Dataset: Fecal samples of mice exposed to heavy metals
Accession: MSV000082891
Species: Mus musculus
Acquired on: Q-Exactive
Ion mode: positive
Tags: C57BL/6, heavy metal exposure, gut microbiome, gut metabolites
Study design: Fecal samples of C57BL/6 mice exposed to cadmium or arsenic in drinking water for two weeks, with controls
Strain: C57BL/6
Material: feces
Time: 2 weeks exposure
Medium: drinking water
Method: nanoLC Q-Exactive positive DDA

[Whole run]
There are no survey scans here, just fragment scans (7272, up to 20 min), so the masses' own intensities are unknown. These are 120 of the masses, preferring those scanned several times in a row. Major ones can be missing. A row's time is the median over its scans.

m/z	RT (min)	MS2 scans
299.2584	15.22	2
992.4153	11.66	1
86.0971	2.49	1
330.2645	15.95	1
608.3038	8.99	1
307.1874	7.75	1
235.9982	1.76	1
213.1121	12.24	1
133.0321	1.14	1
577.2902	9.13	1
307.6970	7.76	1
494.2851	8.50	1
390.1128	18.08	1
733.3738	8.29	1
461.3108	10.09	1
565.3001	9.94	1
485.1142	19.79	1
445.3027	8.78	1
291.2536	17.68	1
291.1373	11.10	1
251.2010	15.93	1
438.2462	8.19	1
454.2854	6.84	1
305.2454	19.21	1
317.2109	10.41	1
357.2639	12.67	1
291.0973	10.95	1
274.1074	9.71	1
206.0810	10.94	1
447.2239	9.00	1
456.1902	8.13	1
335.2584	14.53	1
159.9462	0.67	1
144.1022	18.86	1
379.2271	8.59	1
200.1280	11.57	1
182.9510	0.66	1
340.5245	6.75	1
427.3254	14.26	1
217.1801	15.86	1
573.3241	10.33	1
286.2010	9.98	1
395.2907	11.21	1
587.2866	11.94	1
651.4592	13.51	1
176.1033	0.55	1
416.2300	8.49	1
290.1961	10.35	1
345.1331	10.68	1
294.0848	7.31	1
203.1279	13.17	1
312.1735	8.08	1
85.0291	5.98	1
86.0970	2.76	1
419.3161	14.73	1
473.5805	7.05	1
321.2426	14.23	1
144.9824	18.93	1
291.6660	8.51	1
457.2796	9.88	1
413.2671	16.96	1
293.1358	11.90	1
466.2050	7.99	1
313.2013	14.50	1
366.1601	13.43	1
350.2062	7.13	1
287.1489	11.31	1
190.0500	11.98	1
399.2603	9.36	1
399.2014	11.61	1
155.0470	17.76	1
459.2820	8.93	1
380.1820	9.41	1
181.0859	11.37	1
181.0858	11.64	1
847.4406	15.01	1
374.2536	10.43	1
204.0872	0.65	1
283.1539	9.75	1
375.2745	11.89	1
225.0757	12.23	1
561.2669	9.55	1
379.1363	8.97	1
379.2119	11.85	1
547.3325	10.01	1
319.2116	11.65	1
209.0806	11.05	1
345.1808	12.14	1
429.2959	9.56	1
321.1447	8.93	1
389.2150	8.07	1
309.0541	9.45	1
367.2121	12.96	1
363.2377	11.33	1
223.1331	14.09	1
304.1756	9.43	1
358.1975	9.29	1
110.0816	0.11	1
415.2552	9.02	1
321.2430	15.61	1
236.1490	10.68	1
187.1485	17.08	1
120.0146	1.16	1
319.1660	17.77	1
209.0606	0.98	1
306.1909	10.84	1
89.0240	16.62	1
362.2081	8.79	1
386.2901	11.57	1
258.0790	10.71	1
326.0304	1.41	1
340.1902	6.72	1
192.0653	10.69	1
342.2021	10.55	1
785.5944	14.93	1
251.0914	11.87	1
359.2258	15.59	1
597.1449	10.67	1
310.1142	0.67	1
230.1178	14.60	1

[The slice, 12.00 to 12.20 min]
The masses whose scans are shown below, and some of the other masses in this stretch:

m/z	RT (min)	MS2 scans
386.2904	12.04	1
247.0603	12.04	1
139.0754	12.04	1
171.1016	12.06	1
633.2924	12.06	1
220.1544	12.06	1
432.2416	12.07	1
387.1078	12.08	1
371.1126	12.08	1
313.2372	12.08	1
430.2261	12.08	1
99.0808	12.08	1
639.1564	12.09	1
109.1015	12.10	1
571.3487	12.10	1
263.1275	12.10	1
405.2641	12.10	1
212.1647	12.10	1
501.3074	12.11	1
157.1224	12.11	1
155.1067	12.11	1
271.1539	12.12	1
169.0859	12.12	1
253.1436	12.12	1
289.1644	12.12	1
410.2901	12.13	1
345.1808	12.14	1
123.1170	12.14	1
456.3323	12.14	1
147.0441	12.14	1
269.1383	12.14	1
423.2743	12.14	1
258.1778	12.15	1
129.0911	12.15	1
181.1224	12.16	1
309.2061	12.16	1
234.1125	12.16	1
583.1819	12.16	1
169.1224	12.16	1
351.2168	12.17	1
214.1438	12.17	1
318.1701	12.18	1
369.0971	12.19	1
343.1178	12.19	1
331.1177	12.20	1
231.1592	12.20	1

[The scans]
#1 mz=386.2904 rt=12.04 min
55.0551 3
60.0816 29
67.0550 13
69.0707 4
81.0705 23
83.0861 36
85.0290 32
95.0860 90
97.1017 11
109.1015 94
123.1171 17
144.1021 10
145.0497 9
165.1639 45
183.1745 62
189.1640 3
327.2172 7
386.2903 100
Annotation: C21H40NO5+; most likely C21H39NO5 as [M+H]+. No structure assigned. Confidence 0.84.
Peak formulas, by exact mass:
  m/z 60.0816 C3H10N+
  m/z 67.0550 C5H7+
  m/z 81.0705 C6H9+
  m/z 83.0861 C6H11+
  m/z 85.0290 C4H5O2+
  m/z 95.0860 C7H11+
  m/z 97.1017 C7H13+
  m/z 109.1015 C8H13+
  m/z 123.1171 C9H15+
  m/z 144.1021 C7H14NO2+
  m/z 145.0497 C6H9O4+
  m/z 165.1639 C12H21+
  m/z 183.1745 C12H23O+
  m/z 327.2172 C18H31O5+ loss of C3H9N
  m/z 386.2903 precursor

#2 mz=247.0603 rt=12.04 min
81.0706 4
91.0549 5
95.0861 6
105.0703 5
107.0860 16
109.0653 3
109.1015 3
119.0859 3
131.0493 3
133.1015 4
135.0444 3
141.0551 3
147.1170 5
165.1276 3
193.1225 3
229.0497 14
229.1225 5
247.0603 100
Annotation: Tentative composition C13H11O5+.

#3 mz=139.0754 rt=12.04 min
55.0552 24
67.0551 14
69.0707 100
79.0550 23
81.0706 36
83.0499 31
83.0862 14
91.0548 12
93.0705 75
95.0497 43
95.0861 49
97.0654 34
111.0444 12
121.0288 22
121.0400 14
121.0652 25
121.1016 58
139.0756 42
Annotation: C8H11O2+; most likely C8H10O2 as [M+H]+. No structure assigned. Confidence 0.96.
Peak formulas, by exact mass:
  m/z 55.0552 C4H7+ loss of C4H4O2
  m/z 67.0551 C5H7+ loss of C3H4O2
  m/z 69.0707 C5H9+ loss of C3H2O2
  m/z 79.0550 C6H7+ loss of C2H4O2
  m/z 81.0706 C6H9+ loss of C2H2O2
  m/z 83.0499 C5H7O+ loss of C3H4O
  m/z 83.0862 C6H11+ loss of C2O2
  m/z 91.0548 C7H7+ loss of CH4O2
  m/z 93.0705 C7H9+ loss of CH2O2
  m/z 95.0497 C6H7O+ loss of C2H4O
  m/z 95.0861 C7H11+ loss of CO2
  m/z 97.0654 C6H9O+ loss of C2H2O
  m/z 111.0444 C6H7O2+ loss of C2H4
  m/z 121.0652 C8H9O+ loss of H2O
  m/z 139.0756 precursor

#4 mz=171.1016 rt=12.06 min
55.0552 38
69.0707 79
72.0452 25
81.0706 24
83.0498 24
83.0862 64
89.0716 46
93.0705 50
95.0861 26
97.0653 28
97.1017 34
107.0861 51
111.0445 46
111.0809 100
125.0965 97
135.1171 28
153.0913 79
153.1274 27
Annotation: Ion formula C9H15O3+; adduct and structure open. Confidence 1.00.
Peak formulas, by exact mass:
  m/z 55.0552 C4H7+
  m/z 69.0707 C5H9+
  m/z 81.0706 C6H9+ loss of C3H6O3
  m/z 83.0498 C5H7O+ loss of C4H8O2
  m/z 83.0862 C6H11+ loss of C3H4O3
  m/z 93.0705 C7H9+ loss of C2H6O3
  m/z 95.0861 C7H11+ loss of C2H4O3
  m/z 97.0653 C6H9O+ loss of C3H6O2
  m/z 97.1017 C7H13+ loss of C2H2O3
  m/z 107.0861 C8H11+ loss of CH2O2 + H2O
  m/z 111.0445 C6H7O2+ loss of C3H8O
  m/z 111.0809 C7H11O+ loss of C2H4O2
  m/z 125.0965 C8H13O+ loss of CH2O2
  m/z 153.0913 C9H13O2+ loss of H2O

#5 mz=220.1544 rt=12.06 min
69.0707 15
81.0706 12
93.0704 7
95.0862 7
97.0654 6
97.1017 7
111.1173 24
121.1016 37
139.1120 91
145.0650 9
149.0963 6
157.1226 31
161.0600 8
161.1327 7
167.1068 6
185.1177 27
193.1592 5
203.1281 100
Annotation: C10H22NO4+; most likely C10H18O4 as [M+NH4]+. No structure assigned. Confidence 0.99.
Peak formulas, by exact mass:
  m/z 69.0707 C5H9+
  m/z 81.0706 C6H9+
  m/z 93.0704 C7H9+
  m/z 95.0862 C7H11+
  m/z 97.0654 C6H9O+
  m/z 97.1017 C7H13+
  m/z 111.1173 C8H15+
  m/z 121.1016 C9H13+
  m/z 139.1120 C9H15O+
  m/z 149.0963 C10H13O+
  m/z 157.1226 C9H17O2+ loss of CH5NO2
  m/z 167.1068 C10H15O2+ loss of 2 H2O + NH3
  m/z 185.1177 C10H17O3+ loss of H2O + NH3
  m/z 203.1281 C10H19O4+ loss of NH3

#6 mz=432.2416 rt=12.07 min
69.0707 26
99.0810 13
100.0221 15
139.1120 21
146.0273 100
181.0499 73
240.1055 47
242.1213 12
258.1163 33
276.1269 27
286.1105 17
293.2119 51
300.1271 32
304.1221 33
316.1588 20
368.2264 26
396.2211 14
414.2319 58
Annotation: C21H38NO6S+; most likely C21H37NO6S as [M+H]+. No structure assigned. Confidence 0.92.
Peak formulas, by exact mass:
  m/z 69.0707 C5H9+
  m/z 99.0810 C6H11O+
  m/z 100.0221 C4H6NS+
  m/z 139.1120 C9H15O+
  m/z 146.0273 C5H8NO2S+
  m/z 181.0499 C9H9O4+
  m/z 240.1055 C12H18NO2S+
  m/z 242.1213 C12H20NO2S+
  m/z 258.1163 C12H20NO3S+
  m/z 276.1269 C12H22NO4S+
  m/z 286.1105 C13H20NO4S+
  m/z 293.2119 C18H29O3+
  m/z 300.1271 C14H22NO4S+
  m/z 304.1221 C13H22NO5S+
  m/z 316.1588 C15H26NO4S+
  m/z 368.2264 C20H34NO3S+ loss of CH2O2 + H2O
  m/z 396.2211 C21H34NO4S+ loss of 2 H2O
  m/z 414.2319 C21H36NO5S+ loss of H2O

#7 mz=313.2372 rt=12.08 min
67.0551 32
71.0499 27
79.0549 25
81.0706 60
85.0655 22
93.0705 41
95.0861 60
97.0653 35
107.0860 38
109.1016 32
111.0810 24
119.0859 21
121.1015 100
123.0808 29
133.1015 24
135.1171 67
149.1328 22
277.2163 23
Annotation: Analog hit: FA 18:2;O | [M+H]+ | delta +15.9949 | +O. (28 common, 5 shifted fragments) Ion C18H33O4+, neutral C18H32O4. The scaffold is a hypothesis.
Peak formulas, by exact mass:
  m/z 67.0551 C5H7+
  m/z 71.0499 C4H7O+
  m/z 79.0549 C6H7+
  m/z 81.0706 C6H9+
  m/z 85.0655 C5H9O+
  m/z 93.0705 C7H9+
  m/z 95.0861 C7H11+
  m/z 97.0653 C6H9O+
  m/z 107.0860 C8H11+
  m/z 109.1016 C8H13+
  m/z 111.0810 C7H11O+
  m/z 119.0859 C9H11+
  m/z 121.1015 C9H13+
  m/z 123.0808 C8H11O+
  m/z 133.1015 C10H13+
  m/z 135.1171 C10H15+
  m/z 149.1328 C11H17+
  m/z 277.2163 C18H29O2+ loss of 2 H2O

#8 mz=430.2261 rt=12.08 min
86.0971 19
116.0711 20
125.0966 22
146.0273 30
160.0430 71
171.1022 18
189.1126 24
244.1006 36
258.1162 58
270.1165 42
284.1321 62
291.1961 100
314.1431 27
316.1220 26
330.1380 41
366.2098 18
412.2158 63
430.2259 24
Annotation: C21H36NO6S+; most likely C21H35NO6S as [M+H]+. No structure assigned. Confidence 0.85.
Peak formulas, by exact mass:
  m/z 86.0971 C5H12N+
  m/z 116.0711 C5H10NO2+
  m/z 125.0966 C8H13O+
  m/z 146.0273 C5H8NO2S+
  m/z 160.0430 C6H10NO2S+
  m/z 171.1022 C9H15O3+
  m/z 189.1126 C9H17O4+
  m/z 244.1006 C11H18NO3S+
  m/z 258.1162 C12H20NO3S+
  m/z 270.1165 C13H20NO3S+
  m/z 284.1321 C14H22NO3S+
  m/z 291.1961 C18H27O3+
  m/z 314.1431 C15H24NO4S+
  m/z 316.1220 C14H22NO5S+
  m/z 330.1380 C15H24NO5S+
  m/z 366.2098 C20H32NO3S+ loss of CH2O2 + H2O
  m/z 412.2158 C21H34NO5S+ loss of H2O
  m/z 430.2259 precursor

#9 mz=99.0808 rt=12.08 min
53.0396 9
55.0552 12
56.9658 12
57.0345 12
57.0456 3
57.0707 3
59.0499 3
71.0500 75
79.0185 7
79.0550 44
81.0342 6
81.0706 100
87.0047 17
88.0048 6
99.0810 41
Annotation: Ion formula C6H11O+; adduct and structure open. Confidence 0.92.
Peak formulas, by exact mass:
  m/z 53.0396 C4H5+ loss of C2H6O
  m/z 55.0552 C4H7+ loss of C2H4O
  m/z 57.0345 C3H5O+ loss of C3H6
  m/z 71.0500 C4H7O+ loss of C2H4
  m/z 81.0706 C6H9+ loss of H2O
  m/z 99.0810 precursor

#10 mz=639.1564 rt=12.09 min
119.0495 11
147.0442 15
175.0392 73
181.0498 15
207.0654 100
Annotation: Ion formula C28H31O17+; adduct and structure open. Confidence 0.99.
Peak formulas, by exact mass:
  m/z 119.0495 C8H7O+
  m/z 147.0442 C9H7O2+
  m/z 175.0392 C10H7O3+
  m/z 181.0498 C9H9O4+
  m/z 207.0654 C11H11O4+

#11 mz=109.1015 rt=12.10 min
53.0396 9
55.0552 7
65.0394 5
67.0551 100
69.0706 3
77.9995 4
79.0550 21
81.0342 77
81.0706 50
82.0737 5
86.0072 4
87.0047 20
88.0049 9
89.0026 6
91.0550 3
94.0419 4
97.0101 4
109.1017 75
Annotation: Ion formula C8H13+; adduct and structure open. Confidence 0.97.
Peak formulas, by exact mass:
  m/z 53.0396 C4H5+ loss of C4H8
  m/z 55.0552 C4H7+ loss of C4H6
  m/z 65.0394 C5H5+ loss of C3H8
  m/z 67.0551 C5H7+ loss of C3H6
  m/z 79.0550 C6H7+ loss of C2H6
  m/z 81.0706 C6H9+ loss of C2H4
  m/z 109.1017 precursor

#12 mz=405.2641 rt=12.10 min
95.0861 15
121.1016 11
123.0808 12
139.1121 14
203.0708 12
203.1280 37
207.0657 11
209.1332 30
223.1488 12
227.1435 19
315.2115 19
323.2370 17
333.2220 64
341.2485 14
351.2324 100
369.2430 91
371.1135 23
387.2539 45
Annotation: Ion formula C24H37O5+; adduct and structure open. Confidence 1.00. Likely class: Steroids and steroid derivatives.
Peak formulas, by exact mass:
  m/z 95.0861 C7H11+
  m/z 121.1016 C9H13+
  m/z 123.0808 C8H11O+
  m/z 139.1121 C9H15O+
  m/z 203.0708 C12H11O3+
  m/z 203.1280 C10H19O4+
  m/z 207.0657 C11H11O4+
  m/z 209.1332 C16H17+
  m/z 227.1435 C16H19O+
  m/z 315.2115 C24H27+
  m/z 323.2370 C23H31O+
  m/z 333.2220 C24H29O+
  m/z 341.2485 C23H33O2+ loss of CH2O2 + H2O
  m/z 351.2324 C24H31O2+ loss of 3 H2O
  m/z 369.2430 C24H33O3+ loss of 2 H2O
  m/z 387.2539 C24H35O4+ loss of H2O

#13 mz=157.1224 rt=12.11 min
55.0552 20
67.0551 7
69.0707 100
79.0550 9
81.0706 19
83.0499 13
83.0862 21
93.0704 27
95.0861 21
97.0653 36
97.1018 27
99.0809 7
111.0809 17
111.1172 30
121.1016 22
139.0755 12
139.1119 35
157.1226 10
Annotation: Ion formula C9H17O2+; adduct and structure open. Confidence 1.00.
Peak formulas, by exact mass:
  m/z 55.0552 C4H7+
  m/z 67.0551 C5H7+ loss of C4H10O2
  m/z 69.0707 C5H9+ loss of C4H8O2
  m/z 79.0550 C6H7+
  m/z 81.0706 C6H9+ loss of C3H8O2
  m/z 83.0499 C5H7O+ loss of C4H10O
  m/z 83.0862 C6H11+ loss of C3H6O2
  m/z 93.0704 C7H9+
  m/z 95.0861 C7H11+ loss of C2H6O2
  m/z 97.0653 C6H9O+ loss of C3H8O
  m/z 97.1018 C7H13+ loss of C2H4O2
  m/z 99.0809 C6H11O+ loss of C3H6O
  m/z 111.0809 C7H11O+ loss of C2H6O
  m/z 111.1172 C8H15+ loss of CH2O2
  m/z 121.1016 C9H13+ loss of 2 H2O
  m/z 139.1119 C9H15O+ loss of H2O
  m/z 157.1226 precursor

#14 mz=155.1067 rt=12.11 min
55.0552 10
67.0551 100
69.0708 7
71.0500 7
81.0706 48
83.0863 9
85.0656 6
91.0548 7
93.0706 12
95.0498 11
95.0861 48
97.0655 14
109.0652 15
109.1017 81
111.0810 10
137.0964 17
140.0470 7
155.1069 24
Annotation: Ion formula C9H15O2+; adduct and structure open. Confidence 1.00.
Peak formulas, by exact mass:
  m/z 55.0552 C4H7+
  m/z 67.0551 C5H7+ loss of C4H8O2
  m/z 69.0708 C5H9+ loss of C4H6O2
  m/z 71.0500 C4H7O+ loss of C5H8O
  m/z 81.0706 C6H9+ loss of C3H6O2
  m/z 83.0863 C6H11+ loss of C3H4O2
  m/z 85.0656 C5H9O+ loss of C4H6O
  m/z 91.0548 C7H7+
  m/z 93.0706 C7H9+ loss of C2H6O2
  m/z 95.0498 C6H7O+ loss of C3H8O
  m/z 95.0861 C7H11+ loss of C2H4O2
  m/z 97.0655 C6H9O+ loss of C3H6O
  m/z 109.0652 C7H9O+ loss of C2H6O
  m/z 109.1017 C8H13+ loss of CH2O2
  m/z 111.0810 C7H11O+ loss of C2H4O
  m/z 137.0964 C9H13O+ loss of H2O
  m/z 155.1069 precursor

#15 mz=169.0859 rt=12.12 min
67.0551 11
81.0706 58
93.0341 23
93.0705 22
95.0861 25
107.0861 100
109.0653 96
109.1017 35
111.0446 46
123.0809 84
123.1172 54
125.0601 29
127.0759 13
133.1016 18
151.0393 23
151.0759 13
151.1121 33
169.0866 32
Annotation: Ion formula C9H13O3+; adduct and structure open. Confidence 0.99.
Peak formulas, by exact mass:
  m/z 67.0551 C5H7+
  m/z 81.0706 C6H9+ loss of C3H4O3
  m/z 93.0341 C6H5O+ loss of C3H8O2
  m/z 93.0705 C7H9+ loss of C2H4O3
  m/z 95.0861 C7H11+ loss of C2H2O3
  m/z 107.0861 C8H11+ loss of CH2O3
  m/z 109.0653 C7H9O+ loss of C2H4O2
  m/z 111.0446 C6H7O2+ loss of C3H6O
  m/z 123.0809 C8H11O+ loss of CH2O2
  m/z 125.0601 C7H9O2+ loss of C2H4O
  m/z 127.0759 C7H11O2+ loss of C2H2O
  m/z 151.0759 C9H11O2+ loss of H2O
  m/z 169.0866 precursor

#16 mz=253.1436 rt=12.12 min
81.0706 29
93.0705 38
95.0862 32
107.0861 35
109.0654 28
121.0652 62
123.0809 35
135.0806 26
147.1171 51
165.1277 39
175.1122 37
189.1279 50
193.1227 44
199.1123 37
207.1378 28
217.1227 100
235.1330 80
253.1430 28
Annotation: Level 3: related to the [M+H-H2O]+ ion of artemisinin, CC1CCC2C(C)C(=O)OC3OC4(C)CCC1C32OO4, with -C (-12.0000 Da). 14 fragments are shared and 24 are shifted. That gives C14H21O4+. Treat the relationship as a lead only.
Peak formulas, by exact mass:
  m/z 81.0706 C6H9+
  m/z 93.0705 C7H9+
  m/z 95.0862 C7H11+
  m/z 107.0861 C8H11+
  m/z 109.0654 C7H9O+
  m/z 121.0652 C8H9O+
  m/z 123.0809 C8H11O+
  m/z 135.0806 C9H11O+
  m/z 147.1171 C11H15+
  m/z 165.1277 C11H17O+ loss of C3H4O3
  m/z 175.1122 C12H15O+ loss of C2H6O3
  m/z 189.1279 C13H17O+ loss of CH2O2 + H2O
  m/z 193.1227 C12H17O2+ loss of C2H4O2
  m/z 199.1123 C14H15O+ loss of 3 H2O
  m/z 207.1378 C13H19O2+ loss of CH2O2
  m/z 217.1227 C14H17O2+ loss of 2 H2O
  m/z 235.1330 C14H19O3+ loss of H2O
  m/z 253.1430 precursor

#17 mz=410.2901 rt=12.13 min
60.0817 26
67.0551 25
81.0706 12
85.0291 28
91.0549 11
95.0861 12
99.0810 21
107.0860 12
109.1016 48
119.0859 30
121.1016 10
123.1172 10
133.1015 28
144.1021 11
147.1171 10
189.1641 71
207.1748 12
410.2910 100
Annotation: Ion formula C23H40NO5+; adduct and structure open. Confidence 0.98.
Peak formulas, by exact mass:
  m/z 60.0817 C3H10N+
  m/z 67.0551 C5H7+
  m/z 81.0706 C6H9+
  m/z 85.0291 C4H5O2+
  m/z 91.0549 C7H7+
  m/z 95.0861 C7H11+
  m/z 99.0810 C6H11O+
  m/z 107.0860 C8H11+
  m/z 109.1016 C8H13+
  m/z 119.0859 C9H11+
  m/z 121.1016 C9H13+
  m/z 123.1172 C9H15+
  m/z 133.1015 C10H13+
  m/z 144.1021 C7H14NO2+
  m/z 147.1171 C11H15+
  m/z 189.1641 C14H21+
  m/z 207.1748 C14H23O+
  m/z 410.2910 precursor

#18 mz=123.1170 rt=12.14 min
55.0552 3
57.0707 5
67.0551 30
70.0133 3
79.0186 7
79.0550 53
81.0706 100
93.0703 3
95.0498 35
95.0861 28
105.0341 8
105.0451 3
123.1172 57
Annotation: Ion formula C9H15+; adduct and structure open. Confidence 1.00.
Peak formulas, by exact mass:
  m/z 57.0707 C4H9+ loss of C5H6
  m/z 67.0551 C5H7+ loss of C4H8
  m/z 79.0550 C6H7+ loss of C3H8
  m/z 81.0706 C6H9+ loss of C3H6
  m/z 95.0861 C7H11+ loss of C2H4
  m/z 123.1172 precursor

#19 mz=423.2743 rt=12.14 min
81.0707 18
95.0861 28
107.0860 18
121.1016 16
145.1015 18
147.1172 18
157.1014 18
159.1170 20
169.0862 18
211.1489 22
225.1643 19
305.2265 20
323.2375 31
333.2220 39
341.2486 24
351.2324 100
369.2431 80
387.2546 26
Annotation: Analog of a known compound (CC(CCC(=O)O)C1CCC2C3C(=O)C(O)C4CC(O)CCC4(C)C3CCC12C); mass difference +15.9949, +O. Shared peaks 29, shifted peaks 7. That gives C24H38O6 ([M+H]+). The formula is firmer than the structure.
Peak formulas, by exact mass:
  m/z 81.0707 C6H9+
  m/z 95.0861 C7H11+
  m/z 107.0860 C8H11+
  m/z 121.1016 C9H13+
  m/z 145.1015 C11H13+
  m/z 147.1172 C11H15+
  m/z 157.1014 C12H13+
  m/z 159.1170 C12H15+
  m/z 211.1489 C16H19+
  m/z 225.1643 C17H21+
  m/z 323.2375 C23H31O+
  m/z 333.2220 C24H29O+
  m/z 341.2486 C23H33O2+
  m/z 351.2324 C24H31O2+
  m/z 369.2431 C24H33O3+ loss of 3 H2O
  m/z 387.2546 C24H35O4+ loss of 2 H2O

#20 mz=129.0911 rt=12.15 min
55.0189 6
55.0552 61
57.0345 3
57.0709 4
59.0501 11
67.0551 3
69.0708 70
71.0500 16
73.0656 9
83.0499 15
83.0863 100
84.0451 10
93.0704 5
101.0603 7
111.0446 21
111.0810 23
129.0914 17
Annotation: C7H13O2+; most likely C7H12O2 as [M+H]+. No structure assigned. Confidence 0.90.
Peak formulas, by exact mass:
  m/z 55.0189 C3H3O+ loss of C4H10O
  m/z 55.0552 C4H7+ loss of C3H6O2
  m/z 57.0709 C4H9+ loss of C3H4O2
  m/z 59.0501 C3H7O+ loss of C4H6O
  m/z 69.0708 C5H9+ loss of C2H4O2
  m/z 71.0500 C4H7O+ loss of C3H6O
  m/z 73.0656 C4H9O+ loss of C3H4O
  m/z 83.0499 C5H7O+ loss of C2H6O
  m/z 83.0863 C6H11+ loss of CH2O2
  m/z 93.0704 C7H9+ loss of 2 H2O
  m/z 101.0603 C5H9O2+ loss of C2H4
  m/z 111.0810 C7H11O+ loss of H2O
  m/z 129.0914 precursor

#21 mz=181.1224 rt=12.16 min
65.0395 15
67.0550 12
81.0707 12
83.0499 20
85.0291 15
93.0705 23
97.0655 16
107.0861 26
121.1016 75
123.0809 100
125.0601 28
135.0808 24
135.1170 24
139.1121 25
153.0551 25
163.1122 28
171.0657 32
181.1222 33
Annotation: Ion formula C11H17O2+; adduct and structure open. Possibly formed in the source. Confidence 1.00.
Peak formulas, by exact mass:
  m/z 65.0395 C5H5+
  m/z 67.0550 C5H7+
  m/z 81.0707 C6H9+
  m/z 83.0499 C5H7O+ loss of C6H10O
  m/z 85.0291 C4H5O2+ loss of C7H12
  m/z 93.0705 C7H9+ loss of C4H8O2
  m/z 97.0655 C6H9O+ loss of C5H8O
  m/z 107.0861 C8H11+ loss of C3H6O2
  m/z 121.1016 C9H13+ loss of C2H4O2
  m/z 123.0809 C8H11O+ loss of C3H6O
  m/z 125.0601 C7H9O2+ loss of C4H8
  m/z 135.0808 C9H11O+ loss of C2H6O
  m/z 135.1170 C10H15+ loss of CH2O2
  m/z 139.1121 C9H15O+ loss of C2H2O
  m/z 163.1122 C11H15O+ loss of H2O
  m/z 181.1222 precursor

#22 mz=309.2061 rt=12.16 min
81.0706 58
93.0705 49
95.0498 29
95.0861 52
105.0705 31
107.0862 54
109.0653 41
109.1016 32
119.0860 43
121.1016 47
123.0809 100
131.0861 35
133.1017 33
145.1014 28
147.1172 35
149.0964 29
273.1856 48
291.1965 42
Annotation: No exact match. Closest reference: FA 18:3;O ([M+H]+ 295.2268), shifted by +13.9793 (+O -H2). (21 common, 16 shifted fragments) Ion C18H29O4+, neutral C18H28O4. Treat the relationship as a lead only.
Peak formulas, by exact mass:
  m/z 81.0706 C6H9+
  m/z 93.0705 C7H9+
  m/z 95.0498 C6H7O+
  m/z 95.0861 C7H11+
  m/z 105.0705 C8H9+
  m/z 107.0862 C8H11+
  m/z 109.0653 C7H9O+
  m/z 109.1016 C8H13+
  m/z 119.0860 C9H11+
  m/z 121.1016 C9H13+
  m/z 123.0809 C8H11O+
  m/z 131.0861 C10H11+
  m/z 133.1017 C10H13+
  m/z 147.1172 C11H15+
  m/z 149.0964 C10H13O+
  m/z 273.1856 C18H25O2+ loss of 2 H2O
  m/z 291.1965 C18H27O3+ loss of H2O

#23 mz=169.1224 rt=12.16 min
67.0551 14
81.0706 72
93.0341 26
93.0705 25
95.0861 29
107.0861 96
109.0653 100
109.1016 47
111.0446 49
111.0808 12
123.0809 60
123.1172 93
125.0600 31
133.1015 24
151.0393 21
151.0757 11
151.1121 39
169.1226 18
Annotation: Ion formula C10H17O2+; adduct and structure open. Confidence 1.00.
Peak formulas, by exact mass:
  m/z 67.0551 C5H7+
  m/z 81.0706 C6H9+ loss of C4H8O2
  m/z 93.0705 C7H9+ loss of C3H8O2
  m/z 95.0861 C7H11+ loss of C3H6O2
  m/z 107.0861 C8H11+ loss of C2H6O2
  m/z 109.0653 C7H9O+ loss of C3H8O
  m/z 109.1016 C8H13+ loss of C2H4O2
  m/z 111.0446 C6H7O2+ loss of C4H10
  m/z 111.0808 C7H11O+ loss of C3H6O
  m/z 123.0809 C8H11O+ loss of C2H6O
  m/z 123.1172 C9H15+ loss of CH2O2
  m/z 125.0600 C7H9O2+ loss of C3H8
  m/z 133.1015 C10H13+ loss of 2 H2O
  m/z 151.1121 C10H15O+ loss of H2O
  m/z 169.1226 precursor

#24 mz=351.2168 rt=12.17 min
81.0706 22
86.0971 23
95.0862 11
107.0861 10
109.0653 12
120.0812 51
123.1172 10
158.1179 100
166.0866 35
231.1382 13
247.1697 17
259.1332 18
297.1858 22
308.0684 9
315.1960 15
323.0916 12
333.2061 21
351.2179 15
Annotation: Losses from the precursor: H2O to 333.2061, 2 H2O to 315.1960, 3 H2O to 297.1858. Low-mass fragments fit 123.1172 C9H15+, 120.0812 C8H10N+, 109.0653 C7H9O+, 107.0861 C8H11+, 95.0862 C7H11+, 86.0971 C5H12N+, 81.0706 C6H9+.

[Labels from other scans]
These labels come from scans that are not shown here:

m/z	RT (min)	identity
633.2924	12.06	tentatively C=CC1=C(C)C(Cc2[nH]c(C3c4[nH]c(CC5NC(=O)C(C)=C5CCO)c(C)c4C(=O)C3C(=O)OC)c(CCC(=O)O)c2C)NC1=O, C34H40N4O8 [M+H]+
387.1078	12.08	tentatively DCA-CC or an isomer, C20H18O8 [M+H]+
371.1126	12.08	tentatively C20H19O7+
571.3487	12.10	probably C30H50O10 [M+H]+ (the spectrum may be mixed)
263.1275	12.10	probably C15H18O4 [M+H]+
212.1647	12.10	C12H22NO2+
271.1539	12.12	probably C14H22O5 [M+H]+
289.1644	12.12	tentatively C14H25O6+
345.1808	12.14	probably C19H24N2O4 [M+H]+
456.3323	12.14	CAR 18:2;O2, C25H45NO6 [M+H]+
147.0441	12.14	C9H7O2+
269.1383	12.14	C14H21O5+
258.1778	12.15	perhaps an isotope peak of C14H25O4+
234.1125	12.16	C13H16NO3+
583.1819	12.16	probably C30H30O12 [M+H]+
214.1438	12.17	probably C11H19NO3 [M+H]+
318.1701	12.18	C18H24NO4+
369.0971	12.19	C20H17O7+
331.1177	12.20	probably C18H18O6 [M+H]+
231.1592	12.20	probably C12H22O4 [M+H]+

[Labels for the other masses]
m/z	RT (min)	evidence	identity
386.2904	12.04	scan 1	probably C21H39NO5 [M+H]+
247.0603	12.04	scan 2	tentatively C13H11O5+
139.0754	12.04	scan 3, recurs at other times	probably C8H10O2 [M+H]+ (perhaps background, or a peak's tail)
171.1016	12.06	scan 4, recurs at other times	C9H15O3+ (perhaps background, or a peak's tail)
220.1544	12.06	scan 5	probably C10H18O4 [M+NH4]+
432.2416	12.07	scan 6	probably C21H37NO6S [M+H]+
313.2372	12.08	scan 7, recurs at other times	probably C18H32O4 [M+H]+ (perhaps background, or a peak's tail)
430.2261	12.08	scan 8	probably C21H35NO6S [M+H]+
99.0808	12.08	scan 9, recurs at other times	C6H11O+ (perhaps background, or a peak's tail)
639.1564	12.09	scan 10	C28H31O17+
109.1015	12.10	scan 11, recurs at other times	C8H13+ (perhaps background, or a peak's tail)
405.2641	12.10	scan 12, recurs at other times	C24H37O5+ (perhaps background, or a peak's tail)
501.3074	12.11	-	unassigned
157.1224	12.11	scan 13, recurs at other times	C9H17O2+ (perhaps background, or a peak's tail)
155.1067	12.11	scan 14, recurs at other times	C9H15O2+ (perhaps background, or a peak's tail)
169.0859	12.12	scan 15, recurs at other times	C9H13O3+ (perhaps background, or a peak's tail)
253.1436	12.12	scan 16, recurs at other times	C14H21O4+ (perhaps background, or a peak's tail)
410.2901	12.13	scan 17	C23H40NO5+
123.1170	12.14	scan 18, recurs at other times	C9H15+ (perhaps background, or a peak's tail)
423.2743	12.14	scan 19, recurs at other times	probably C24H38O6 [M+H]+ (perhaps background, or a peak's tail)
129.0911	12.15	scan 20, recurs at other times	probably C7H12O2 [M+H]+ (perhaps background, or a peak's tail)
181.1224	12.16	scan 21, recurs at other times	C11H17O2+ (perhaps background, or a peak's tail)
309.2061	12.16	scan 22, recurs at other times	probably C18H28O4 [M+H]+ (perhaps background, or a peak's tail)
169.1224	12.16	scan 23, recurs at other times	C10H17O2+ (perhaps background, or a peak's tail)
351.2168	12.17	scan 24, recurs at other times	unassigned (perhaps background, or a peak's tail)
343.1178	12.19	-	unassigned